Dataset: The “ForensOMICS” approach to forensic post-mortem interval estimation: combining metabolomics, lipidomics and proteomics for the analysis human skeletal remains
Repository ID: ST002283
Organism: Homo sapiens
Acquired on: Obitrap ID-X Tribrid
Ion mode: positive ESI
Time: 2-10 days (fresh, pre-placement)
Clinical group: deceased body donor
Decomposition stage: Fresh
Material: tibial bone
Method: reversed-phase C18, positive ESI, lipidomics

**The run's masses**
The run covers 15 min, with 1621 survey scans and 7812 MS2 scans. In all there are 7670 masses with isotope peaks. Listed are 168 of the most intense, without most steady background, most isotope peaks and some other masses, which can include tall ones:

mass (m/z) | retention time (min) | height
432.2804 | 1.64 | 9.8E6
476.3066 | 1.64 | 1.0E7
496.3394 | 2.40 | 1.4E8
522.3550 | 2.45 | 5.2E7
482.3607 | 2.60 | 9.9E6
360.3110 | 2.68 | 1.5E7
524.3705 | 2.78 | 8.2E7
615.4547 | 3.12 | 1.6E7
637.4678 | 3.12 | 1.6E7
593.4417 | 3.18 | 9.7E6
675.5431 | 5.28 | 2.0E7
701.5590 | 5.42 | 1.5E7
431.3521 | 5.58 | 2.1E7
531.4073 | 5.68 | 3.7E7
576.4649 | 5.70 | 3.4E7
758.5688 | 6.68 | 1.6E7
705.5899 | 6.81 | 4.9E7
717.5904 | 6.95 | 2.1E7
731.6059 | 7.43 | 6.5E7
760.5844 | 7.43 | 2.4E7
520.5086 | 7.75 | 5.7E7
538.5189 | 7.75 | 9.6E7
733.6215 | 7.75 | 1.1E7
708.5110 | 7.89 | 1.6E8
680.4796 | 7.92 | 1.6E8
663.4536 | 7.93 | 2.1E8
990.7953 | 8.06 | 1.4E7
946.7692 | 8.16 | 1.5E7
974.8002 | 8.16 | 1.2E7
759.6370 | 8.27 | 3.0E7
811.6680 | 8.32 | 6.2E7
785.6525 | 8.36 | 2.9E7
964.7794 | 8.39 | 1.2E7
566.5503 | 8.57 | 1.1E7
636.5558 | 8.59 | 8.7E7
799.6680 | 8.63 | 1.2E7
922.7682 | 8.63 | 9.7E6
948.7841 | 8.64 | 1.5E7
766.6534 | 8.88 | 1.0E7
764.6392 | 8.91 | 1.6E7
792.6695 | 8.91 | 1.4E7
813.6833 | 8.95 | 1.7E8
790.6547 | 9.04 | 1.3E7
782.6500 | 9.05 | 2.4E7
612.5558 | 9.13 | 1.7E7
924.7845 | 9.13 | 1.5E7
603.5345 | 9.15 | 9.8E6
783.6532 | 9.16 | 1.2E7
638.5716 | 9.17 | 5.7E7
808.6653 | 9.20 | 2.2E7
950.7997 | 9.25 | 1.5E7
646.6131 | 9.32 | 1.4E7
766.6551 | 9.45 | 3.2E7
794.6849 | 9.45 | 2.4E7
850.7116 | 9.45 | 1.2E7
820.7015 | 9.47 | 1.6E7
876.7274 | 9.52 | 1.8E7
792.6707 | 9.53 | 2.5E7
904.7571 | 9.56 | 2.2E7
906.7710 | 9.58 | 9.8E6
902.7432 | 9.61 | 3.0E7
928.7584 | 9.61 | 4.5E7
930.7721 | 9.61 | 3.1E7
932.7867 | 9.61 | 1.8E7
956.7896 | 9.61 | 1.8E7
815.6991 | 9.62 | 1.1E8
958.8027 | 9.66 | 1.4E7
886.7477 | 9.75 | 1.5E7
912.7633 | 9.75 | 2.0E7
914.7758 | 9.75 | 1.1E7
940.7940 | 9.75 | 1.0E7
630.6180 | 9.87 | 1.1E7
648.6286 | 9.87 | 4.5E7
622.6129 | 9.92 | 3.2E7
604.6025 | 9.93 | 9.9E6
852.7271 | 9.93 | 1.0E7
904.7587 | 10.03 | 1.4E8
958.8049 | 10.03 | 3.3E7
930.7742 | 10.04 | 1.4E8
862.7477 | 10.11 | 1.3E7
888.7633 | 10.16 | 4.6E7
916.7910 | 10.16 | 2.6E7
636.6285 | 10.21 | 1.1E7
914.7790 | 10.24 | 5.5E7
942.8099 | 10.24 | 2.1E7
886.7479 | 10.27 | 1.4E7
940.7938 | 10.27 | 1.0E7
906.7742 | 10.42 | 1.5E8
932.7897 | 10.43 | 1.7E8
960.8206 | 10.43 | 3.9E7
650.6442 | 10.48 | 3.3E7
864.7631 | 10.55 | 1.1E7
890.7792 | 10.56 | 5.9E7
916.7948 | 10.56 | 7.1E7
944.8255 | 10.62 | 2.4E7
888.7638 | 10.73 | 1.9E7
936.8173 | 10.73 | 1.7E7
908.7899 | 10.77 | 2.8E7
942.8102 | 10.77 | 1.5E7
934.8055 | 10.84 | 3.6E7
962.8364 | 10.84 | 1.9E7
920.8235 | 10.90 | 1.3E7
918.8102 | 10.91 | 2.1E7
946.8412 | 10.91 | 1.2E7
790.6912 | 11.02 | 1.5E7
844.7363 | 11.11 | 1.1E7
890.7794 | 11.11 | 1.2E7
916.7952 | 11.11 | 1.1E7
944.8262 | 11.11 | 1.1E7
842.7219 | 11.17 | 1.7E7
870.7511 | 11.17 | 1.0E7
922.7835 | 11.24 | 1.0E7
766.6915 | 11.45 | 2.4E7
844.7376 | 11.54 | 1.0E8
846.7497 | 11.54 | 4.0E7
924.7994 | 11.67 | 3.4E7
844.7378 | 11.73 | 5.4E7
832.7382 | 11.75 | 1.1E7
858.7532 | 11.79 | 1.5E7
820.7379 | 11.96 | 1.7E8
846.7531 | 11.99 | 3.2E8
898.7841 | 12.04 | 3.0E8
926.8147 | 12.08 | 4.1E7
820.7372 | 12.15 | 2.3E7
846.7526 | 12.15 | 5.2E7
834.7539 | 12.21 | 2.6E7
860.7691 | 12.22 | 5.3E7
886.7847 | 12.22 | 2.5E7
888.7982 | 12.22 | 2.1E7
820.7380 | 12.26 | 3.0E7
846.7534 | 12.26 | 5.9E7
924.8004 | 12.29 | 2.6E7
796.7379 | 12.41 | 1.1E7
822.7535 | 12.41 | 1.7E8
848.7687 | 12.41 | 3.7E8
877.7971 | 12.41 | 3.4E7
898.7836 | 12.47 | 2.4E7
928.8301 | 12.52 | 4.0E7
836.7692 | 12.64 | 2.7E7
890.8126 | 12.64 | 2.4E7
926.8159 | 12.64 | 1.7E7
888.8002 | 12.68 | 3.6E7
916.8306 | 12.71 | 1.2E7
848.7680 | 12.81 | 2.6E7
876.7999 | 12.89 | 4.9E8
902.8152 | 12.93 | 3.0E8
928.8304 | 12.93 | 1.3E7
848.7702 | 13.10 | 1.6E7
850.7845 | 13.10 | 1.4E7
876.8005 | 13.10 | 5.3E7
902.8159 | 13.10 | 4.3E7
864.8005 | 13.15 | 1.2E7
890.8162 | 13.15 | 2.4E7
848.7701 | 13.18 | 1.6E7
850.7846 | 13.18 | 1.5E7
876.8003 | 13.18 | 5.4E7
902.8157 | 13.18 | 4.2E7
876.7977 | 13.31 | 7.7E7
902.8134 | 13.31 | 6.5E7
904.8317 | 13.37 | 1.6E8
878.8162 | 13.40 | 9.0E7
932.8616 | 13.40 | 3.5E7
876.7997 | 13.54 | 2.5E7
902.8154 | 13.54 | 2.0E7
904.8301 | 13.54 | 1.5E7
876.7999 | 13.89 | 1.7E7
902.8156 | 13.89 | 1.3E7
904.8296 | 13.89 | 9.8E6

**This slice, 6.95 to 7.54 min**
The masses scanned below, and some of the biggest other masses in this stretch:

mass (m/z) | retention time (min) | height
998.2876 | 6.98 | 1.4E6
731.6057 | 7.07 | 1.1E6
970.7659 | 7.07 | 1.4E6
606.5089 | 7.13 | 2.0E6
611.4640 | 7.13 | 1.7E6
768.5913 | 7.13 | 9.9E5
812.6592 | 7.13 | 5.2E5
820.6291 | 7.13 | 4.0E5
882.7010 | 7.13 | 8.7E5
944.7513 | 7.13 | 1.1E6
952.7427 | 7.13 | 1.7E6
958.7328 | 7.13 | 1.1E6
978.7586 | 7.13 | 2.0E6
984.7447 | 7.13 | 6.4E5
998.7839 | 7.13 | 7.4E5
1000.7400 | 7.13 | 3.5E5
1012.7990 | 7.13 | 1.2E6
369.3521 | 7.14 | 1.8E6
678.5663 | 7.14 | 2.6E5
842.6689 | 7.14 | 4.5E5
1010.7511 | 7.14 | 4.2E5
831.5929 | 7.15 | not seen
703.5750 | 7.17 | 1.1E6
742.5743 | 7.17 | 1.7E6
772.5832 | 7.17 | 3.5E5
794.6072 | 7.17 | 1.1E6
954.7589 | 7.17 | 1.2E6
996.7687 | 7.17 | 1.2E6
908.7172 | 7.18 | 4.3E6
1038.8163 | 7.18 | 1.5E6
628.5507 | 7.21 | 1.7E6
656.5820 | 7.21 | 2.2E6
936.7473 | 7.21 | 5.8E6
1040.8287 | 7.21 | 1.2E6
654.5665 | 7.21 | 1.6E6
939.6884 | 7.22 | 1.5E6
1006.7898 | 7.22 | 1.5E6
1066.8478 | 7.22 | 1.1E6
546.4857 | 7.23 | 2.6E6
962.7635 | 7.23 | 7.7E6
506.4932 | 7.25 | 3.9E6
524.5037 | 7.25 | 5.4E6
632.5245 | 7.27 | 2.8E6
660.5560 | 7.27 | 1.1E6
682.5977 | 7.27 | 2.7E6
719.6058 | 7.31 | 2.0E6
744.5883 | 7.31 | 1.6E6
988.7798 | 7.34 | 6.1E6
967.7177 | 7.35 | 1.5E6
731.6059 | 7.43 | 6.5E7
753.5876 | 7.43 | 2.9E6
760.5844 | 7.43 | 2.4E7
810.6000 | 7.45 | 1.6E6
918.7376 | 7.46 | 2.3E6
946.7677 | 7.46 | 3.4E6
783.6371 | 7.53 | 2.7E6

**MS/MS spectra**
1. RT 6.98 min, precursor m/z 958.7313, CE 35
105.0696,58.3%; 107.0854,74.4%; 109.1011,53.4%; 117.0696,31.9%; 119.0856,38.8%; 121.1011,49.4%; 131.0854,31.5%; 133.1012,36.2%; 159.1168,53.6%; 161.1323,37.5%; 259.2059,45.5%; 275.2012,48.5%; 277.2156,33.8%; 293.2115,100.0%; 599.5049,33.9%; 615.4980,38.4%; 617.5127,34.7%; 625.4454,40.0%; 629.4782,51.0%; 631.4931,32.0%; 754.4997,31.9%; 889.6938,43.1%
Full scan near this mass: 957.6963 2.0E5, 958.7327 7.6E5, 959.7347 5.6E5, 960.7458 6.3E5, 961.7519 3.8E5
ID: Small ions: 161.1323 C12H17+, 159.1168 C12H15+, 133.1012 C10H13+, 131.0854 C10H11+, 121.1011 C9H13+, 119.0856 C9H11+, 117.0696 C9H9+, 109.1011 C8H13+, 107.0854 C8H11+, 105.0696 C8H9+.

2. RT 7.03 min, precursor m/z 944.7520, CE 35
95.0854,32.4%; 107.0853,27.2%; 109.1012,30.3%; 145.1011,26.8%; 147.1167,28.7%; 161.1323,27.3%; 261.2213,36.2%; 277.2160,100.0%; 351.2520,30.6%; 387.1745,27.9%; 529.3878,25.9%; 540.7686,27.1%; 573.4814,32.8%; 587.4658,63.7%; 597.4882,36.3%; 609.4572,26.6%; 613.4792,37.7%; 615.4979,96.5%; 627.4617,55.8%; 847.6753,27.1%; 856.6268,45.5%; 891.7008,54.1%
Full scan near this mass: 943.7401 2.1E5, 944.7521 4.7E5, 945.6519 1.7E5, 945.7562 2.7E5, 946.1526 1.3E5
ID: Small ions: 161.1323 C12H17+, 147.1167 C11H15+, 145.1011 C11H13+, 109.1012 C8H13+, 107.0853 C8H11+, 95.0854 C7H11+.

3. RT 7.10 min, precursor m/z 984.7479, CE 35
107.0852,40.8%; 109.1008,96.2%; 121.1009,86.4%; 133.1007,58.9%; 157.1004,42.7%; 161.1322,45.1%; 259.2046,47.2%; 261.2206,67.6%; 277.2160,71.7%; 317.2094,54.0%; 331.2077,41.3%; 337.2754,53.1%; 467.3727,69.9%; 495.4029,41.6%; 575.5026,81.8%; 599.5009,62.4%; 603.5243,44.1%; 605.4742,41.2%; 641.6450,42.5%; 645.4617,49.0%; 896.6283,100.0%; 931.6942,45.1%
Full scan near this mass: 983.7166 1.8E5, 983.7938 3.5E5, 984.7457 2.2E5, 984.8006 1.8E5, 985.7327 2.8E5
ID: Small ions: 161.1322 C12H17+, 157.1004 C12H13+, 133.1007 C10H13+, 121.1009 C9H13+, 109.1008 C8H13+, 107.0852 C8H11+.

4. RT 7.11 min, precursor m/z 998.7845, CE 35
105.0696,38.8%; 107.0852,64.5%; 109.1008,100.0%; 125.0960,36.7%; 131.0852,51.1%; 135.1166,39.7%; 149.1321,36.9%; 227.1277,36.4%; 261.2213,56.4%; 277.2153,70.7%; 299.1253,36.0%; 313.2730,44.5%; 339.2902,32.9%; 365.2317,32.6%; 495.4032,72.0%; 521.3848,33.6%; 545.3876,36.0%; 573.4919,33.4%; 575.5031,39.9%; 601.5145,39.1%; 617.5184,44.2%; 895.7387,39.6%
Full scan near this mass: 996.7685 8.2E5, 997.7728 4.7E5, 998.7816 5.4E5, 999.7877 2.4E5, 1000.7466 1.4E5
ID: Reads as siloxane background ion. This scan alone may not settle the call. (p = 0.93)

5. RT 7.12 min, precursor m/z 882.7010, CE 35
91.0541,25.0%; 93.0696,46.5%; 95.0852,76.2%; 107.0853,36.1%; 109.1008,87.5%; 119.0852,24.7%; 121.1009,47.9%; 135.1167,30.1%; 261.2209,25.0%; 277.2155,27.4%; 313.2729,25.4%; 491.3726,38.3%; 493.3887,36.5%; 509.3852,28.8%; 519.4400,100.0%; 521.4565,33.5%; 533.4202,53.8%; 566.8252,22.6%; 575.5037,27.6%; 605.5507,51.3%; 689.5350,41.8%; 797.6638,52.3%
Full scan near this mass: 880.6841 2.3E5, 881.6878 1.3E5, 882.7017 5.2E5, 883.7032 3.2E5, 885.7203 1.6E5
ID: Small ions: 135.1167 C10H15+, 121.1009 C9H13+, 119.0852 C9H11+, 109.1008 C8H13+, 107.0853 C8H11+, 95.0852 C7H11+, 93.0696 C7H9+, 91.0541 C7H7+.

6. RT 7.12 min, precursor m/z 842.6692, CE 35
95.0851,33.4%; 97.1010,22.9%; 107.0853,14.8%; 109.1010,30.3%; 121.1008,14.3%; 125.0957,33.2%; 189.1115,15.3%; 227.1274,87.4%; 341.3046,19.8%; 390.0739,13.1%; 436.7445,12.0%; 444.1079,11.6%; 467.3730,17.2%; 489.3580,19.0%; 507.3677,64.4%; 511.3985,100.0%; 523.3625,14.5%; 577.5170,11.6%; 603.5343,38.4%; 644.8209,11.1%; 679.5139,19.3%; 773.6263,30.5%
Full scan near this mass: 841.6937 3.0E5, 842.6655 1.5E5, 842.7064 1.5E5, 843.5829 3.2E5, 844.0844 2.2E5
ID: Small ions: 125.0957 C8H13O+, 121.1008 C9H13+, 109.1010 C8H13+, 107.0853 C8H11+, 97.1010 C7H13+, 95.0851 C7H11+.

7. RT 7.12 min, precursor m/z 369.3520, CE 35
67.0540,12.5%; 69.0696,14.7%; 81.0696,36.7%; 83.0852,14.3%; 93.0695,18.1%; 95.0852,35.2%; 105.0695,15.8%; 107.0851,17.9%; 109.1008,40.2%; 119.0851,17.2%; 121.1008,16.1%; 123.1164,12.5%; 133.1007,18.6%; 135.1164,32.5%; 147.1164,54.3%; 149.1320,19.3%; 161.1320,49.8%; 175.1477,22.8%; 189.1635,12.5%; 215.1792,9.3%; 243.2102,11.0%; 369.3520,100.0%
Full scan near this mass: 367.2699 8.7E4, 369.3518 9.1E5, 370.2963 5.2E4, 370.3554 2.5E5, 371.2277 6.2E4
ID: Ion formula C27H45+; adduct and structure open. (p = 1.00). Class: Steroids and steroid derivatives.
Peak formulas, by exact mass:
  369.3520 = C27H45+ precursor
  243.2102 = C18H27+ (C9H18 lost)
  215.1792 = C16H23+ (C11H22 lost)
  189.1635 = C14H21+ (C13H24 lost)
  175.1477 = C13H19+ (C14H26 lost)
  161.1320 = C12H17+
  149.1320 = C11H17+
  147.1164 = C11H15+
  135.1164 = C10H15+
  133.1007 = C10H13+
  123.1164 = C9H15+
  121.1008 = C9H13+
  119.0851 = C9H11+
  109.1008 = C8H13+
  107.0851 = C8H11+
  105.0695 = C8H9+
  95.0852 = C7H11+
  93.0695 = C7H9+
  83.0852 = C6H11+
  81.0696 = C6H9+
  69.0696 = C5H9+
  67.0540 = C5H7+

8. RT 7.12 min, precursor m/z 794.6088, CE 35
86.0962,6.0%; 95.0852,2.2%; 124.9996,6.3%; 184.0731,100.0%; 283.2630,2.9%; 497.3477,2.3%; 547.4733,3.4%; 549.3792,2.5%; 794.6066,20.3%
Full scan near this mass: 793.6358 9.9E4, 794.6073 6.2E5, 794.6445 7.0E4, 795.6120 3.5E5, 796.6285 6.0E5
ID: Lipid: PC O-38:5 (C46H84NO7P, [M+H]+). Sum composition; the individual chains are not resolved.
Peak formulas, by exact mass:
  794.6066 = C46H85NO7P+ precursor
  184.0731 = C5H15NO4P+
  124.9996 = C2H6O4P+
  86.0962 = C5H12N+

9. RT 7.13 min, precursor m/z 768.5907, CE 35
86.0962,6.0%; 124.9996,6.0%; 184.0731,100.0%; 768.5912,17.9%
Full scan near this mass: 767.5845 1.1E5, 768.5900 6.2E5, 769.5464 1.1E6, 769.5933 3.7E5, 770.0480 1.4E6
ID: ether phosphatidylcholine; PC O-36:4; C44H82NO7P; [M+H]+. Only the total of carbons and double bonds is known.
Peak formulas, by exact mass:
  768.5912 = C44H83NO7P+ precursor
  184.0731 = C5H15NO4P+
  124.9996 = C2H6O4P+
  86.0962 = C5H12N+

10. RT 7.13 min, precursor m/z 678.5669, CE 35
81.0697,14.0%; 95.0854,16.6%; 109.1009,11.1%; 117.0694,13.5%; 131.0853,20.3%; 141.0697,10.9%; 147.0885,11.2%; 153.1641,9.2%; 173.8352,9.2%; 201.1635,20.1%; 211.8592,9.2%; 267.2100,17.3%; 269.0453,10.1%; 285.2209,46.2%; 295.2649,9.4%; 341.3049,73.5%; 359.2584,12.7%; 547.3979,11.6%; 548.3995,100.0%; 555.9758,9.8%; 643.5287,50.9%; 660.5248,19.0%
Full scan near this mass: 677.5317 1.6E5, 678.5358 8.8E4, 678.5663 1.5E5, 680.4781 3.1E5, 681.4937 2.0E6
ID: Tentative composition C41H76NO6+. This scan alone may not settle the call. (p = 0.71).
Peak formulas, by exact mass:
  643.5287 = C41H71O5+ (H2O + NH3 lost)
  359.2584 = C23H35O3+
  341.3049 = C21H41O3+
  285.2209 = C20H29O+
  267.2100 = C20H27+
  201.1635 = C15H21+
  153.1641 = C11H21+
  141.0697 = C11H9+
  131.0853 = C10H11+
  117.0694 = C9H9+
  109.1009 = C8H13+
  95.0854 = C7H11+
  81.0697 = C6H9+

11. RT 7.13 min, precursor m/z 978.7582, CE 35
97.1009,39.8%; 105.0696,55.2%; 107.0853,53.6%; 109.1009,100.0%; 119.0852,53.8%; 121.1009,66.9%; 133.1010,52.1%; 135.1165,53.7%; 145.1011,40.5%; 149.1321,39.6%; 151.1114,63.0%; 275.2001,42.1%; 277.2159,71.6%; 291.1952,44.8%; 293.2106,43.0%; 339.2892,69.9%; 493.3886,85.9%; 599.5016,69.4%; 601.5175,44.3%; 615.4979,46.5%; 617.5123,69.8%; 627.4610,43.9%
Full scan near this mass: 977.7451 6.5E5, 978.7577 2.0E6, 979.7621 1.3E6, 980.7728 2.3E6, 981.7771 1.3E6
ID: Small ions: 151.1114 C10H15O+, 149.1321 C11H17+, 145.1011 C11H13+, 135.1165 C10H15+, 133.1010 C10H13+, 121.1009 C9H13+, 119.0852 C9H11+, 109.1009 C8H13+, 107.0853 C8H11+, 105.0696 C8H9+, 97.1009 C7H13+.

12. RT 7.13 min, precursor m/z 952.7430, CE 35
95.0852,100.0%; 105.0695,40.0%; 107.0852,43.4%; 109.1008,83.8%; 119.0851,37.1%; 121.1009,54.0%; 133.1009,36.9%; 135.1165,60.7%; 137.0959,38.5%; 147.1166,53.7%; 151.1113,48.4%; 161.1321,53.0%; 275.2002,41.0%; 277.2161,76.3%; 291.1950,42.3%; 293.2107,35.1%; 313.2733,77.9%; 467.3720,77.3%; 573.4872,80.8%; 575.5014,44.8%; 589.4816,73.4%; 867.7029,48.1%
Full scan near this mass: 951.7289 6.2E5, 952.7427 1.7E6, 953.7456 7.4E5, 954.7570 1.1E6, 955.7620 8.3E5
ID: Small ions: 161.1321 C12H17+, 151.1113 C10H15O+, 147.1166 C11H15+, 137.0959 C9H13O+, 135.1165 C10H15+, 133.1009 C10H13+, 121.1009 C9H13+, 119.0851 C9H11+, 109.1008 C8H13+, 107.0852 C8H11+, 105.0695 C8H9+, 95.0852 C7H11+.

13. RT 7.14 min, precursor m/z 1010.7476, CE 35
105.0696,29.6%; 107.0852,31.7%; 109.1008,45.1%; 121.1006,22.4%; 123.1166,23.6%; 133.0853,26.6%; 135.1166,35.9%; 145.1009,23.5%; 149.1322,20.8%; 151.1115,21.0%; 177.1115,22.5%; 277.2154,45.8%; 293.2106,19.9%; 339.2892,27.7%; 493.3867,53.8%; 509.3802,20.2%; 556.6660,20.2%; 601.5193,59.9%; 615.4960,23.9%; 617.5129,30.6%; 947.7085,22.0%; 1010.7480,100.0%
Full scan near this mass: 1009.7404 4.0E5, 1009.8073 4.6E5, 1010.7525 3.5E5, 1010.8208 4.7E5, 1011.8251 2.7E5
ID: Small ions: 151.1115 C10H15O+, 149.1322 C11H17+, 145.1009 C11H13+, 135.1166 C10H15+, 133.0853 C6H13O3+, 123.1166 C9H15+, 121.1006 C9H13+, 109.1008 C8H13+, 107.0852 C8H11+, 105.0696 C8H9+. The spectrum may be mixed.

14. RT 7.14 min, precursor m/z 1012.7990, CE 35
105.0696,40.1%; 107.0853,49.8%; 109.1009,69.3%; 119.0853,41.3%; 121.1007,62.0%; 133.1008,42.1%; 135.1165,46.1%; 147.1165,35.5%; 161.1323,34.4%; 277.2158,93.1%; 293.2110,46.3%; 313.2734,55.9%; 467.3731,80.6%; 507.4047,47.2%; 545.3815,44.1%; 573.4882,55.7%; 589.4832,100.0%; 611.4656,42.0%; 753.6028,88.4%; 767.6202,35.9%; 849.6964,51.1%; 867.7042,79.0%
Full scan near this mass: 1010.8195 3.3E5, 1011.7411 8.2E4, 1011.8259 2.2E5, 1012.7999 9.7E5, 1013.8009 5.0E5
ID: Tentative composition C58H110NO12+. This scan alone may not settle the call. (p = 0.75).
Peak formulas, by exact mass:
  867.7042 = C55H95O7+
  849.6964 = C55H93O6+
  767.6202 = C42H87O11+
  589.4832 = C37H65O5+
  573.4882 = C37H65O4+
  507.4047 = C31H55O5+
  467.3731 = C28H51O5+
  313.2734 = C19H37O3+
  293.2110 = C18H29O3+
  277.2158 = C18H29O2+
  161.1323 = C12H17+
  147.1165 = C11H15+
  135.1165 = C10H15+
  133.1008 = C10H13+
  121.1007 = C9H13+
  119.0853 = C9H11+
  109.1009 = C8H13+
  107.0853 = C8H11+
  105.0696 = C8H9+

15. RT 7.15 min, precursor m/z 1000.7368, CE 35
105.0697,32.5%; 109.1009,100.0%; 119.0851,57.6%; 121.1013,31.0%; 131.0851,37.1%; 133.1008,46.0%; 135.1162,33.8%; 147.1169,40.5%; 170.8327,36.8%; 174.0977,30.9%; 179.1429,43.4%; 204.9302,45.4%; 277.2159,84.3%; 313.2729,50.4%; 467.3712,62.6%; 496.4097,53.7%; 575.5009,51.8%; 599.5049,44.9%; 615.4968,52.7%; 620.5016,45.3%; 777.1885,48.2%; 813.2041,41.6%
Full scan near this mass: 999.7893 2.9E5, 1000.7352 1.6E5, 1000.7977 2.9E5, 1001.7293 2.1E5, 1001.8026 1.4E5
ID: Small ions: 147.1169 C11H15+, 135.1162 C10H15+, 133.1008 C10H13+, 131.0851 C10H11+, 121.1013 C9H13+, 119.0851 C9H11+, 109.1009 C8H13+, 105.0697 C8H9+. The spectrum may be mixed.

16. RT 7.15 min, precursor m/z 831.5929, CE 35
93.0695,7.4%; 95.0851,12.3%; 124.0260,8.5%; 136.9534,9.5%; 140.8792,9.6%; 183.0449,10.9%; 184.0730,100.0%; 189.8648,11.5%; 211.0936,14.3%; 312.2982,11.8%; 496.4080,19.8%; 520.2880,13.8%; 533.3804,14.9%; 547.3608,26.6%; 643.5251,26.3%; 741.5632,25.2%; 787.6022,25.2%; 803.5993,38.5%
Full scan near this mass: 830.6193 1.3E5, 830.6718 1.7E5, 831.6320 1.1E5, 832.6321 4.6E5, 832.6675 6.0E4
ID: Losses from the precursor: CO2 to 787.6022. Small ions: 95.0851 C7H11+, 93.0695 C7H9+.

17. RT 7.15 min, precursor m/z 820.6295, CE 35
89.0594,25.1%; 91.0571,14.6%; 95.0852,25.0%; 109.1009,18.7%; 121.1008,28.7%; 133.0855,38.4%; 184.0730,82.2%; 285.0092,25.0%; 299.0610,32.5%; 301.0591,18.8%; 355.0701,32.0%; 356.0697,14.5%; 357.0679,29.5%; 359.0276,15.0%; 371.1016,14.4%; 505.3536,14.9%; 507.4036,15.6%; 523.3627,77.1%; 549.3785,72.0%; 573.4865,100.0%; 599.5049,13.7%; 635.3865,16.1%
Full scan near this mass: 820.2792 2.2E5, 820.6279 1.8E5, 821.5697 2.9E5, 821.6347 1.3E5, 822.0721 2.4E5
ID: Small ions: 133.0855 C6H13O3+, 121.1008 C9H13+, 109.1009 C8H13+, 95.0852 C7H11+, 89.0594 C4H9O2+. The spectrum may be mixed.

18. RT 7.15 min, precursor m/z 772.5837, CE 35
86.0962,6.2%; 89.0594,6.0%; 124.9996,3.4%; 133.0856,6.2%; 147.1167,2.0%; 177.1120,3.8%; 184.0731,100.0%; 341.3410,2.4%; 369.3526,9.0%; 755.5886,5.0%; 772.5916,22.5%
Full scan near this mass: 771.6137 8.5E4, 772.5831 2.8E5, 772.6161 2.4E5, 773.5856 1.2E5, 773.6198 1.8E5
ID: Ion formula C43H83NO8P+; adduct and structure open. (p = 0.97). Class: Glycerophospholipids.
Peak formulas, by exact mass:
  772.5916 = C43H83NO8P+ precursor
  184.0731 = C5H15NO4P+
  86.0962 = C5H12N+

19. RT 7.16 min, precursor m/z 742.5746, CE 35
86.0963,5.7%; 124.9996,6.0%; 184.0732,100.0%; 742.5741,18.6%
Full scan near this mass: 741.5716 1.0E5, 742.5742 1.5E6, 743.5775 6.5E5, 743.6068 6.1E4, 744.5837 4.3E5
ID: Probably PC O-34:3, C42H80NO7P, as [M+H]+. (p = 0.86).
Peak formulas, by exact mass:
  742.5741 = C42H81NO7P+ precursor
  184.0732 = C5H15NO4P+
  124.9996 = C2H6O4P+
  86.0963 = C5H12N+

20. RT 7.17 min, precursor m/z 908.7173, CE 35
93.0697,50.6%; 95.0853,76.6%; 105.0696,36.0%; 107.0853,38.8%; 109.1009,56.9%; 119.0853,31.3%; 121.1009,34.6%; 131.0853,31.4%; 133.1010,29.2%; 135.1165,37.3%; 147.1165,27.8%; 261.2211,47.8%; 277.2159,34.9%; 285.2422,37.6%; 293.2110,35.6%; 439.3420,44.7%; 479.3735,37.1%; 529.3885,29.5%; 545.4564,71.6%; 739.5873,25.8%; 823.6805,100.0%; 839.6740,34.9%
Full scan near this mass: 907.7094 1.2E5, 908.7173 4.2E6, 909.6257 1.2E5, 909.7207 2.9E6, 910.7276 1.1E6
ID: Small ions: 147.1165 C11H15+, 135.1165 C10H15+, 133.1010 C10H13+, 131.0853 C10H11+, 121.1009 C9H13+, 119.0853 C9H11+, 109.1009 C8H13+, 107.0853 C8H11+, 105.0696 C8H9+, 95.0853 C7H11+, 93.0697 C7H9+.

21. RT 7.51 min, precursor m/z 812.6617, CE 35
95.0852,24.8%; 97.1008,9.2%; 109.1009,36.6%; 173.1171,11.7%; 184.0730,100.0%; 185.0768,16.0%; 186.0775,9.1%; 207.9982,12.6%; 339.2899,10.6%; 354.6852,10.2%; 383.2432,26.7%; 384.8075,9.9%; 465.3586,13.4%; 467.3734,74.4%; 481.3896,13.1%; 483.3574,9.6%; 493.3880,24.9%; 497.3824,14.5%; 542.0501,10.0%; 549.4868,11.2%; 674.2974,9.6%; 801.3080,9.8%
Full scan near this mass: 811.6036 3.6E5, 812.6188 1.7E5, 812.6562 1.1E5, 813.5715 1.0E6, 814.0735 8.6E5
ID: Small ions: 173.1171 C9H17O3+, 109.1009 C8H13+, 97.1008 C7H13+, 95.0852 C7H11+. The spectrum may be mixed.

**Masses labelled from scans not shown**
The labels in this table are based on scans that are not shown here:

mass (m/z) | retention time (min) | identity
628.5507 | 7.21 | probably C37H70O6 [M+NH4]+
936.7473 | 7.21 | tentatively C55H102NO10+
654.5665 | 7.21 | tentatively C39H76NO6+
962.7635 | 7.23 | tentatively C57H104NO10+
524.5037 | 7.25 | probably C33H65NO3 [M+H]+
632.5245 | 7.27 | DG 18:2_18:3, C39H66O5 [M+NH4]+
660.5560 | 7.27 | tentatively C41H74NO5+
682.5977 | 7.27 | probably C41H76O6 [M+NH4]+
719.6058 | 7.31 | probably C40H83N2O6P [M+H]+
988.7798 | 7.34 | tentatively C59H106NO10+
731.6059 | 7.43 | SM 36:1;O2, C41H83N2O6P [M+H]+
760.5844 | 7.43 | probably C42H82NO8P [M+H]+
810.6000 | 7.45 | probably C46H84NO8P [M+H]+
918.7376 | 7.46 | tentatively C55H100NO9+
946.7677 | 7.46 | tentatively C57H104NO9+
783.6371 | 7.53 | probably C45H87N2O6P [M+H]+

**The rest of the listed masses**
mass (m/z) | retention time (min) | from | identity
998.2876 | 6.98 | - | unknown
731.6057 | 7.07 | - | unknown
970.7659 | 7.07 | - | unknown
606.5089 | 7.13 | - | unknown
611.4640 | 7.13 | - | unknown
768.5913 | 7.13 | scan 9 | PC O-36:4, C44H82NO7P [M+H]+
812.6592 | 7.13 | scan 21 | unknown
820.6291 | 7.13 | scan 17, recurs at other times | unknown (perhaps background, or a peak's tail)
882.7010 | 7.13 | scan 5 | unknown
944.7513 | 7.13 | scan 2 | unknown
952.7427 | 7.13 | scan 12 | unknown
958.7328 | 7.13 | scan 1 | unknown
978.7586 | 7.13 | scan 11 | unknown
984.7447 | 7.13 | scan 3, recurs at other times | unknown (perhaps background, or a peak's tail)
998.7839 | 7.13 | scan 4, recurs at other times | probably a siloxane background ion (perhaps background, or a peak's tail)
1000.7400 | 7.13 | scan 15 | unknown
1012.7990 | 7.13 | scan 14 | tentatively C58H110NO12+
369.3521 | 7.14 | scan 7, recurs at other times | C27H45+ (perhaps background, or a peak's tail)
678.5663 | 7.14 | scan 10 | tentatively C41H76NO6+
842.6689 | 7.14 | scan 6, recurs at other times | unknown (perhaps background, or a peak's tail)
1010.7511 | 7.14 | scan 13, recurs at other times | unknown (perhaps background, or a peak's tail)
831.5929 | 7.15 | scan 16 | unknown
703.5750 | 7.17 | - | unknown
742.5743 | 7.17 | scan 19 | likely PC O-34:3, C42H80NO7P [M+H]+
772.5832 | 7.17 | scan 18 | C43H83NO8P+
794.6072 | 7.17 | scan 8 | PC O-38:5, C46H84NO7P [M+H]+
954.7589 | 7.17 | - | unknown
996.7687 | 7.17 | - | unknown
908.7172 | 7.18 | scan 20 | unknown
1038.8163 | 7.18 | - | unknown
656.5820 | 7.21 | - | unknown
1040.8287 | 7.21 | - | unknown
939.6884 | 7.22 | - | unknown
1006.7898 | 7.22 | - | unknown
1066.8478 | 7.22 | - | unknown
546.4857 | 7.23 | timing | probably [M+Na]+ of the molecule that gives 524.5037 (C33H65NO3)
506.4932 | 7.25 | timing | probably [M+H-H2O]+ of the molecule that gives 524.5037 (C33H65NO3)
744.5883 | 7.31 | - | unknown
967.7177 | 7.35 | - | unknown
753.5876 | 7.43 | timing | probably [M+Na]+ of the molecule that gives 731.6059 (SM 36:1;O2)

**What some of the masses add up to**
- At 7.25 min, 3 masses probably come from one molecule, C33H65NO3: 524.5037 [M+H]+, 546.4857 [M+Na]+ and 506.4932 [M+H-H2O]+.
- At 7.43 min, 2 masses probably come from one molecule, SM 36:1;O2 (C41H83N2O6P): 731.6059 [M+H]+ and 753.5876 [M+Na]+.